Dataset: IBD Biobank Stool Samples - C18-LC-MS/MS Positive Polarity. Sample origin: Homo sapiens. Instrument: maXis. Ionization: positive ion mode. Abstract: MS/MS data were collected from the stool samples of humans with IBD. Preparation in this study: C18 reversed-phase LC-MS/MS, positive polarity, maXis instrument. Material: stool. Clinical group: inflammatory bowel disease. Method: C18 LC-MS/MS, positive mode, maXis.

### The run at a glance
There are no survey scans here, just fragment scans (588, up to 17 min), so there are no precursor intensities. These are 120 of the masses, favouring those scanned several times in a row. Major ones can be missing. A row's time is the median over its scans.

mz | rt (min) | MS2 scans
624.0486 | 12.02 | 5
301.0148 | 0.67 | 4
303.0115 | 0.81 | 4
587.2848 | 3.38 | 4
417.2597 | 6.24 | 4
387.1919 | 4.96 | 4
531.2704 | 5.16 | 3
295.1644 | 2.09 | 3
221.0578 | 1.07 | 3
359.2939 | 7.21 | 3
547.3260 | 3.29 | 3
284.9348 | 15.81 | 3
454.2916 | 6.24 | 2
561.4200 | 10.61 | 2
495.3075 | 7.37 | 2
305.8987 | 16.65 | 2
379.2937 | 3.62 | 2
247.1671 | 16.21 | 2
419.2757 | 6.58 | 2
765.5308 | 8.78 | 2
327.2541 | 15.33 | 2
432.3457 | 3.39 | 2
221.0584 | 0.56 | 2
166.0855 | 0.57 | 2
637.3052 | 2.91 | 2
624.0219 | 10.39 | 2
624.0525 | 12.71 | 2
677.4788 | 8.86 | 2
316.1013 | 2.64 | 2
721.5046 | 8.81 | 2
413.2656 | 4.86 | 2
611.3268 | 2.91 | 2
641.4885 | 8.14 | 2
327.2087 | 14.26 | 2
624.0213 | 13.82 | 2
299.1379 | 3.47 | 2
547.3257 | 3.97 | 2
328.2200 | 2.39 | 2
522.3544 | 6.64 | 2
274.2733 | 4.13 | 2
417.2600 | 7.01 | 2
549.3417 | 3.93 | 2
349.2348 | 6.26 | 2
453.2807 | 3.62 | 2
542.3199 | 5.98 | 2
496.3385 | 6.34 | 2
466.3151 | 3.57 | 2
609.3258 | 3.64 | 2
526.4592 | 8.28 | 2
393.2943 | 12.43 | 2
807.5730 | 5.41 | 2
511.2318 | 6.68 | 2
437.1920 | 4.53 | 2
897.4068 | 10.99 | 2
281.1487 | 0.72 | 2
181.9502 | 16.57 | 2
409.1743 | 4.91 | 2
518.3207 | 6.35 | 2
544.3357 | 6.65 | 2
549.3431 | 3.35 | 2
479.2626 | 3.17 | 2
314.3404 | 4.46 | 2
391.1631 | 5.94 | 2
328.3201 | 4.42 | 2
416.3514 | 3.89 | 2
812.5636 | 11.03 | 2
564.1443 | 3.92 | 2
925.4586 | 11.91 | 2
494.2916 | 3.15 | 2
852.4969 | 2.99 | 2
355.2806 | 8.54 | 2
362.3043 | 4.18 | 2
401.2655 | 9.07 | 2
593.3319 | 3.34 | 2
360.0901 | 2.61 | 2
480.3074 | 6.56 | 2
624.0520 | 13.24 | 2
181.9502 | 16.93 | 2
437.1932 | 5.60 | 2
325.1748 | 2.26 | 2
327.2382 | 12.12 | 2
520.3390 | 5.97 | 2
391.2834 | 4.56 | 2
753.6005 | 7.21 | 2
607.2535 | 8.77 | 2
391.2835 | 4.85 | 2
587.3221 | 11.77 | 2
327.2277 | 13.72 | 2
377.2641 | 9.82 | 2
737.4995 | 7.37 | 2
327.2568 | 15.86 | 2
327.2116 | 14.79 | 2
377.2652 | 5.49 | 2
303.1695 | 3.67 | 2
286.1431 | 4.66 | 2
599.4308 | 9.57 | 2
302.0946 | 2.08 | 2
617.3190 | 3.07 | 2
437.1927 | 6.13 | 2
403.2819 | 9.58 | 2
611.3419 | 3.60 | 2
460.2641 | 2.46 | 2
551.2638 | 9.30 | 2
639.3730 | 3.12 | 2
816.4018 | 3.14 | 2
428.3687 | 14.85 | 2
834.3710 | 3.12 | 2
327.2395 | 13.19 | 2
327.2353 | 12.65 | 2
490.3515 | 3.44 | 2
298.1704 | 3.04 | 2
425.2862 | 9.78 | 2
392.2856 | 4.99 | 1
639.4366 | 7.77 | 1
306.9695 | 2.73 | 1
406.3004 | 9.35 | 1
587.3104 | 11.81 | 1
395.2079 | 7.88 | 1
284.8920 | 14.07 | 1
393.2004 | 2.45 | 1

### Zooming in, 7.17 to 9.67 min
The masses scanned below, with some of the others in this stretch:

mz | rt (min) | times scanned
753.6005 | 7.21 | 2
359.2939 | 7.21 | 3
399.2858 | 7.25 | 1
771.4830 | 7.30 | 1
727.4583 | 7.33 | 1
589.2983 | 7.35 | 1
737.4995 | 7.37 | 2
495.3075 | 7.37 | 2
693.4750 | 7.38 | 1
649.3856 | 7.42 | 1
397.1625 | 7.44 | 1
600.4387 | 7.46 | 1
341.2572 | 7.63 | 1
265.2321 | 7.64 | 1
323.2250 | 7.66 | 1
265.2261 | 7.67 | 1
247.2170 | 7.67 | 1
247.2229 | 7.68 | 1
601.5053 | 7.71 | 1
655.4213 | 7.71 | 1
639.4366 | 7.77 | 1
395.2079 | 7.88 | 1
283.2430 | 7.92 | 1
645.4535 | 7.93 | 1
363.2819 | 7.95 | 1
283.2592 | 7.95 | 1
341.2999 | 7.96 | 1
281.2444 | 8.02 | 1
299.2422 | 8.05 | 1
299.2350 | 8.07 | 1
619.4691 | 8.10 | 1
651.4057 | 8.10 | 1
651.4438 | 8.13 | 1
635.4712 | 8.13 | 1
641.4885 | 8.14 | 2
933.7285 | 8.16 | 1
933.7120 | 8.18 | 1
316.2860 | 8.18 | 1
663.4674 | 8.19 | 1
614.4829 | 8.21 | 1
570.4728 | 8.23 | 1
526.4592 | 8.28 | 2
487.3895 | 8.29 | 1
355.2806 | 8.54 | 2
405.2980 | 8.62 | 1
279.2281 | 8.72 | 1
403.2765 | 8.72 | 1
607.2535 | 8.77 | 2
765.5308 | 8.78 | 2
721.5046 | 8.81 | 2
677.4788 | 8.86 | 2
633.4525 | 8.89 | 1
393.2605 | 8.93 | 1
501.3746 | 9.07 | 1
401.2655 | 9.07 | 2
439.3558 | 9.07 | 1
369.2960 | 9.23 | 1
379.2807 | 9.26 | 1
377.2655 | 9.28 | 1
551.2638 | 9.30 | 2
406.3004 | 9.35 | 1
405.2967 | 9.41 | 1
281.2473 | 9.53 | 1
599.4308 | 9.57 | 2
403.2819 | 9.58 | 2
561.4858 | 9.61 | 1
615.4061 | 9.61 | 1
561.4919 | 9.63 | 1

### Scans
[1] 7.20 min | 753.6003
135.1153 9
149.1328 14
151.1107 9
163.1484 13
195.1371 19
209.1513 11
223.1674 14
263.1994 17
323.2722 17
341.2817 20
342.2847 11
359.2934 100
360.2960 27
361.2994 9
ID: Ion formula C48H81O6+; adduct and structure open. Confidence 1.00. Class: Steroids and steroid derivatives.
Assigned peaks: 359.2934: C24H39O2+; 341.2817: C24H37O+; 323.2722: C24H35+; 263.1994: C17H27O2+; 195.1371: C12H19O2+; 163.1484: C12H19+; 151.1107: C10H15O+; 149.1328: C11H17+

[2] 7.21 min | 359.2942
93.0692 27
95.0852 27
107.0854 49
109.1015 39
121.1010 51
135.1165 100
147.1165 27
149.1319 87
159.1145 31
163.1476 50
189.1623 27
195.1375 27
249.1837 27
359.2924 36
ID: Ion formula C24H39O2+; adduct and structure open. Confidence 1.00. Class: Steroids and steroid derivatives.
Assigned peaks: 359.2924: precursor; 249.1837: C16H25O2+; 195.1375: C12H19O2+; 189.1623: C14H21+; 163.1476: C12H19+; 149.1319: C11H17+; 147.1165: C11H15+; 135.1165: C10H15+; 121.1010: C9H13+; 109.1015: C8H13+; 107.0854: C8H11+; 95.0852: C7H11+; 93.0692: C7H9+

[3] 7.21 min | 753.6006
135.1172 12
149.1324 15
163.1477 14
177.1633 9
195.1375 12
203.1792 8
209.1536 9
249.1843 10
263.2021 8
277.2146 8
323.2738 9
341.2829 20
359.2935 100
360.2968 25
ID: Ion formula C48H81O6+; adduct and structure open. Confidence 1.00.
Assigned peaks: 359.2935: C24H39O2+; 341.2829: C24H37O+; 277.2146: C18H29O2+; 249.1843: C16H25O2+; 209.1536: C13H21O2+; 203.1792: C15H23+; 195.1375: C12H19O2+; 177.1633: C13H21+; 163.1477: C12H19+; 149.1324: C11H17+; 135.1172: C10H15+

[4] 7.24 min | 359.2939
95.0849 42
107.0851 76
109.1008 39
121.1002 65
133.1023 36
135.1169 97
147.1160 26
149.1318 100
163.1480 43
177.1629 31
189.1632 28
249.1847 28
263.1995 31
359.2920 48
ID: [M+H-H2O]+ of C24H40O3; a weak lead is Lithocholic acid, CC(CCC(=O)O)C1CCC2C3CCC4CC(O)CCC4(C)C3CCC12C or something close to it. Confidence 0.54.
Possible structures for C24H40O3 [M+H-H2O]+ (probability): 0.39 Lithocholic acid, CC(CCC(=O)O)C1CCC2C3CCC4CC(O)CCC4(C)C3CCC12C; 0.04 CC(CCC(=O)O)C1CCC2C3CCC4CCCC(O)C4(C)C3CCC12C; 0.03 CC(CCC1CCC2C3CCC4CC(O)CCC4(C)C3CCC12C)C(=O)O; 0.54 something else
Assigned peaks: 359.2920: precursor; 263.1995: C17H27O2+ (loss of C7H12); 249.1847: C16H25O2+; 189.1632: C14H21+; 177.1629: C13H21+; 163.1480: C12H19+; 149.1318: C11H17+; 147.1160: C11H15+; 135.1169: C10H15+; 121.1002: C9H13+; 109.1008: C8H13+; 107.0851: C8H11+; 95.0849: C7H11+

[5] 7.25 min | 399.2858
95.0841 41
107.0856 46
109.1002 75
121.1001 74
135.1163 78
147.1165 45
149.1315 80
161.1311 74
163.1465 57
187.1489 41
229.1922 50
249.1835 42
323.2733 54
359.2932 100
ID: Comes out with scan 4, and together they fit one molecule, C24H40O3, as [M+H-H2O]+ there and [M+Na]+ here. [M+Na]+ of C24H40O3; probably Lithocholic acid, CC(CCC(=O)O)C1CCC2C3CCC4CC(O)CCC4(C)C3CCC12C or a near isomer. Confidence 0.89.
Possible structures for C24H40O3 [M+Na]+ (probability): 0.42 Lithocholic acid, CC(CCC(=O)O)C1CCC2C3CCC4CC(O)CCC4(C)C3CCC12C; 0.10 CC(CCC(=O)O)C1CCC2C3CCC4CCCCC4(C)C3C(O)CC12C; 0.09 7alpha-Hydroxy-5beta-cholan-24-oic Acid, CC(CCC(=O)O)C1CCC2C3C(O)CC4CCCCC4(C)C3CCC12C; 0.04 CC(CCC(=O)O)C1CCC2C3CC(O)C4CCCCC4(C)C3CCC12C; 0.04 CC(CCC(=O)O)C1CCC2C3CCC4CC(O)CCC4C3CCCC12C; 0.31 something else
Assigned peaks: 359.2932: C24H39O2+ (loss of HNaO); 249.1835: C16H25O2+; 161.1311: C12H17+; 149.1315: C11H17+; 147.1165: C11H15+; 135.1163: C10H15+; 121.1001: C9H13+; 109.1002: C8H13+; 107.0856: C8H11+

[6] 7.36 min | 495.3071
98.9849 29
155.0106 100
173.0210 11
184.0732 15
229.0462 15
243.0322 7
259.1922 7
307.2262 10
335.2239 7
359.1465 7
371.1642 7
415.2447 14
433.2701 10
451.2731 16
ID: Tentatively the lipid LPG O-18:2 (C24H47O8P, [M+H]+). A better scan would help confirm this. Confidence 0.55.
Assigned peaks: 433.2701: C22H42O6P+ (loss of C2H6O2); 415.2447: C18H40O8P+ (loss of C6H8); 229.0462: C6H14O7P+; 173.0210: C3H10O6P+; 155.0106: C3H8O5P+

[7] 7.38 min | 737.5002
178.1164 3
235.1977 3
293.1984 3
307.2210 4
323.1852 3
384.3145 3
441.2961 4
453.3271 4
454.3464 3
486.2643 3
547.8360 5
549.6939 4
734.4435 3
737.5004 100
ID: Ion formula probably C36H74NaO13+. This ion alone may not settle the call.

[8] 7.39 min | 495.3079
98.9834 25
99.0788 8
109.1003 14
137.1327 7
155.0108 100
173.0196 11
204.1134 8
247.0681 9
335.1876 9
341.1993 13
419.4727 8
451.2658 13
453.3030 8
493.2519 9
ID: Tentatively the lipid LPG O-18:2 (C24H47O8P, [M+H]+). A better scan would help confirm this. Confidence 0.51.
Assigned peaks: 173.0196: C3H10O6P+; 155.0108: C3H8O5P+; 137.1327: C10H17+; 109.1003: C8H13+; 98.9834: H4O4P+

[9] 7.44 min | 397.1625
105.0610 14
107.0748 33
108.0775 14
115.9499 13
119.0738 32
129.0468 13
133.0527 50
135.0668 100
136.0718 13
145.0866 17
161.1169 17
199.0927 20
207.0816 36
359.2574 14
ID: Small ions: 161.1169 C8H17O3+.

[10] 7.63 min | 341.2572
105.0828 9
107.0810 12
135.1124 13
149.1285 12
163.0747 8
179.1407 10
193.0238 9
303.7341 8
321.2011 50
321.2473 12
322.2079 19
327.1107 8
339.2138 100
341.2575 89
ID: Small ions: 149.1285 C6H17N2O2+, 135.1124 C5H15N2O2+, 107.0810 C3H11N2O2+.

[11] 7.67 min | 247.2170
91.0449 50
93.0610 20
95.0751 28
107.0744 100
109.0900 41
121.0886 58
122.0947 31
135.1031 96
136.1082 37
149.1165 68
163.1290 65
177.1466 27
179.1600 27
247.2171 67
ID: Not annotated.

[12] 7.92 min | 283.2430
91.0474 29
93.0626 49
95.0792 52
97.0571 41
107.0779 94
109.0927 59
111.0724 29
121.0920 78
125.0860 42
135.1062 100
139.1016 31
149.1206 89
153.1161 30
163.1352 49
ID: Not annotated.

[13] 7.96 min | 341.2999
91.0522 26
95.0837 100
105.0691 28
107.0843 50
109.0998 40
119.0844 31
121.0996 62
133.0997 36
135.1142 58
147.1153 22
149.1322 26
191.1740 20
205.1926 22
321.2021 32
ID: Small ions: 105.0691 C8H9+.

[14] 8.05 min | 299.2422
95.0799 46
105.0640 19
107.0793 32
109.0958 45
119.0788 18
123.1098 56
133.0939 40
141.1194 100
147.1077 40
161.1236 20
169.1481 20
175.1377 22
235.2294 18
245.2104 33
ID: Losses from the precursor: 3 H2O to 245.2104.

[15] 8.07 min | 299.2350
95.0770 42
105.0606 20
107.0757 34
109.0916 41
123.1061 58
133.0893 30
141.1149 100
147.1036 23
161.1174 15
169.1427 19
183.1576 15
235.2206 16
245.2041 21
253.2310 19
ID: Losses from the precursor: 3 H2O to 245.2041.

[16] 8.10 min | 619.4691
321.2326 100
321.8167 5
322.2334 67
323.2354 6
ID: Formula candidates: C34H68O7P+ 0.13.

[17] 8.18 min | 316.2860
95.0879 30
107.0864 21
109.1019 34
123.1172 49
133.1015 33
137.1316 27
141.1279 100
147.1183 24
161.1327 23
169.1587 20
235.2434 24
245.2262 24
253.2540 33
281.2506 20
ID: Small ions: 169.1587 C11H21O+.

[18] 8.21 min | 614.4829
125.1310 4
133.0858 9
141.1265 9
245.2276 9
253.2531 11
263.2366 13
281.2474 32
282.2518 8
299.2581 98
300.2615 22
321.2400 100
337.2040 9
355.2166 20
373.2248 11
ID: Small ions: 141.1265 C9H17O+, 133.0858 C6H13O3+.

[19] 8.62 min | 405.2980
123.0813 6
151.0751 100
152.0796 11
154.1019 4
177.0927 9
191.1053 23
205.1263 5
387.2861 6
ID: Ion formula probably C25H41O4+. Confidence 0.52.
Possible structures for C25H40O4 [M+H]+ (probability): 0.15 11'-Carboxy-gamma-chromanol, Cc1c(O)cc2c(c1C)OC(C)(CCCC(C)CCCC(C)CCC(=O)O)CC2; 0.04 CCCCCCC(C)(C)c1cc(O)c2c(c1)OC(C)(CO)C1CCC(CO)CC21; 0.81 something else
Assigned peaks: 191.1053: C12H15O2+; 151.0751: C9H11O2+

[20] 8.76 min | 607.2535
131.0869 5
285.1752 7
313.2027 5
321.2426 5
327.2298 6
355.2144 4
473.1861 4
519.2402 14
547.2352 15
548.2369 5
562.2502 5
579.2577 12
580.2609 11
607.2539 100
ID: Ion formula probably C35H35N4O6+. This spectrum alone may not be enough to confirm it.

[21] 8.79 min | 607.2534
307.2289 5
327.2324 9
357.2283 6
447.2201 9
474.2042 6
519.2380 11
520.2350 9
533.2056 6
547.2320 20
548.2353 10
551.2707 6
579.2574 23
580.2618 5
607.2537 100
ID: Ion formula probably C35H35N4O6+. This spectrum alone may not be enough to confirm it.

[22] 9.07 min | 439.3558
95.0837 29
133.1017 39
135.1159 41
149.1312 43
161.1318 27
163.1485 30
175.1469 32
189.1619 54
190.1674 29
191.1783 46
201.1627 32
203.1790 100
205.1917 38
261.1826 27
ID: Ion formula C30H47O2+; adduct and structure open.

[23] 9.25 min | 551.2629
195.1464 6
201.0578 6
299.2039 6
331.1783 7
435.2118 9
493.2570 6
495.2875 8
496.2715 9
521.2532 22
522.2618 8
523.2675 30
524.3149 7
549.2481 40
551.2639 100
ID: Losses from the precursor: CO to 523.2675, CH2O to 521.2532.

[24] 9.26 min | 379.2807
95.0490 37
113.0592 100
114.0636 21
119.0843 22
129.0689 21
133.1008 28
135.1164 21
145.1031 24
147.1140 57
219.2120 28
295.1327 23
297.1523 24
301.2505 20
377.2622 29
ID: [M+Na]+ of MG 18:1, C21H40O4. This ion alone may not settle the call. Confidence 0.91.
Assigned peaks: 135.1164: C10H15+; 133.1008: C10H13+; 129.0689: C10H9+; 119.0843: C9H11+; 113.0592: C6H9O2+; 95.0490: C6H7O+

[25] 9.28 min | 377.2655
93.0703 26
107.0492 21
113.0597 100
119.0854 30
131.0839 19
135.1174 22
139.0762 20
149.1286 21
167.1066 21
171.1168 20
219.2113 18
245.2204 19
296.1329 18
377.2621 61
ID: Small ions: 167.1066 C10H15O2+, 119.0854 C9H11+, 113.0597 C6H9O2+, 107.0492 C7H7O+.

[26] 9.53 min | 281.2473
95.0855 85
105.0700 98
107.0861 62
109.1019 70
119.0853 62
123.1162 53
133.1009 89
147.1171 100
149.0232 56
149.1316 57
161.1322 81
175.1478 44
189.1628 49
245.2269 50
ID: Ion formula C18H33O2+; adduct and structure open. Confidence 1.00.
Assigned peaks: 149.1316: C11H17+; 147.1171: C11H15+; 133.1009: C10H13+; 123.1162: C9H15+; 119.0853: C9H11+; 107.0861: C8H11+; 105.0700: C8H9+; 95.0855: C7H11+

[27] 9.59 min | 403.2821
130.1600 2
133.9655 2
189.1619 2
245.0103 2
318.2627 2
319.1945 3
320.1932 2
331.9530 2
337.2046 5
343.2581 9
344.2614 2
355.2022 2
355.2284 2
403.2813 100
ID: Not annotated.

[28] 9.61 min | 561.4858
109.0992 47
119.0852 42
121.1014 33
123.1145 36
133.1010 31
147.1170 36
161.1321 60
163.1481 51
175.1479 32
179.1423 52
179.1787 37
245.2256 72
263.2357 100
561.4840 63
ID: Ion formula C36H65O4+; adduct and structure open. Confidence 1.00.
Assigned peaks: 561.4840: precursor; 263.2357: C18H31O+; 245.2256: C18H29+; 179.1787: C13H23+; 179.1423: C12H19O+; 175.1479: C13H19+; 163.1481: C12H19+; 161.1321: C12H17+; 147.1170: C11H15+; 133.1010: C10H13+; 121.1014: C9H13+; 119.0852: C9H11+

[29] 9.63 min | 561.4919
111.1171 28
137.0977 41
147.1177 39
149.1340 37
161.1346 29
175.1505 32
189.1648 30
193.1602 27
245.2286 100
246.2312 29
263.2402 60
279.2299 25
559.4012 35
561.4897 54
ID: No confident match or formula.

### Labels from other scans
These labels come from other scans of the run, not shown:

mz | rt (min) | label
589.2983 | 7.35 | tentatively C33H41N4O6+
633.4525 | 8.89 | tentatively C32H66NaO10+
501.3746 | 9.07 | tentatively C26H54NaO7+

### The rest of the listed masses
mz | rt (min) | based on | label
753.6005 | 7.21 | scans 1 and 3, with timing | probably [2M+H]+ of the molecule that gives 399.2858 (likely Lithocholic acid or an isomer)
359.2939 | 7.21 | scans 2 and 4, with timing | probably [M+H-H2O]+ of the molecule that gives 399.2858 (likely Lithocholic acid or an isomer)
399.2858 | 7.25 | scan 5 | likely Lithocholic acid or an isomer, C24H40O3 [M+Na]+
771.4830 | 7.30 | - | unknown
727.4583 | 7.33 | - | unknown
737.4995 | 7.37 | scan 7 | tentatively C36H74NaO13+
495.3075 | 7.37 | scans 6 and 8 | tentatively LPG O-18:2, C24H47O8P [M+H]+
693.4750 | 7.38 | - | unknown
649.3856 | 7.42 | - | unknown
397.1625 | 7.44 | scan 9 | unknown
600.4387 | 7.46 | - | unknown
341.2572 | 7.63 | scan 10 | unknown
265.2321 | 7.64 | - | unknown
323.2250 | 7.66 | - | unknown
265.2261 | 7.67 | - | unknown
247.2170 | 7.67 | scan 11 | unknown
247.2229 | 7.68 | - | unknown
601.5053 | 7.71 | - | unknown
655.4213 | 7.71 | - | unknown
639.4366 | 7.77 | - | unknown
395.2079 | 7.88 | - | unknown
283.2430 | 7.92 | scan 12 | unknown
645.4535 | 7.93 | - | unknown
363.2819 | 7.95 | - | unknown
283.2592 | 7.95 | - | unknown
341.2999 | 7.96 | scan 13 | unknown
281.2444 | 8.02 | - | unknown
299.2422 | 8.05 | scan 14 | unknown
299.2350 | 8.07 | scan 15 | unknown
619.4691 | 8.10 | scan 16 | unknown
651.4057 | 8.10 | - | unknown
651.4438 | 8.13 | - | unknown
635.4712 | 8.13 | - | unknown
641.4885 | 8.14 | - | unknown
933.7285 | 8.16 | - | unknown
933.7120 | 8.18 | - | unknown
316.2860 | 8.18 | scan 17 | unknown
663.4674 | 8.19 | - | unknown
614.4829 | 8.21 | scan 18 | unknown
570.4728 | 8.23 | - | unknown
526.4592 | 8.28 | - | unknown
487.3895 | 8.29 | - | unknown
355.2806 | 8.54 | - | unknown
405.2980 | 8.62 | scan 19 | tentatively C25H41O4+
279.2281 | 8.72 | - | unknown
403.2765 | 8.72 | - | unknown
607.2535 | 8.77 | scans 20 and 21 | tentatively C35H35N4O6+
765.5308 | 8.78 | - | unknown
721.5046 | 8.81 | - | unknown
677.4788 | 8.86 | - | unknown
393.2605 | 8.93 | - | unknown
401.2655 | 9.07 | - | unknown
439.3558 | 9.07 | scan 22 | probably C30H47O2+
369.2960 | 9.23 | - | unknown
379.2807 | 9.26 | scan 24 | likely MG 18:1, C21H40O4 [M+Na]+
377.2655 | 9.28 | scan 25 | unknown
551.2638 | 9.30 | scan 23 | unknown
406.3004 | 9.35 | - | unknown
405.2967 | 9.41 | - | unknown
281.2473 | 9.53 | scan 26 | C18H33O2+
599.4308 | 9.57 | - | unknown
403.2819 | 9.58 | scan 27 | unknown
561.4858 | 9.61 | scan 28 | C36H65O4+
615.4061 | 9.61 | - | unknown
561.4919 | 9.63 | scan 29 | unknown

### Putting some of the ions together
- At 7.25 min, 3 masses probably come from one molecule, likely Lithocholic acid or an isomer (C24H40O3): 399.2858 [M+Na]+, 359.2939 [M+H-H2O]+ and 753.6005 [2M+H]+.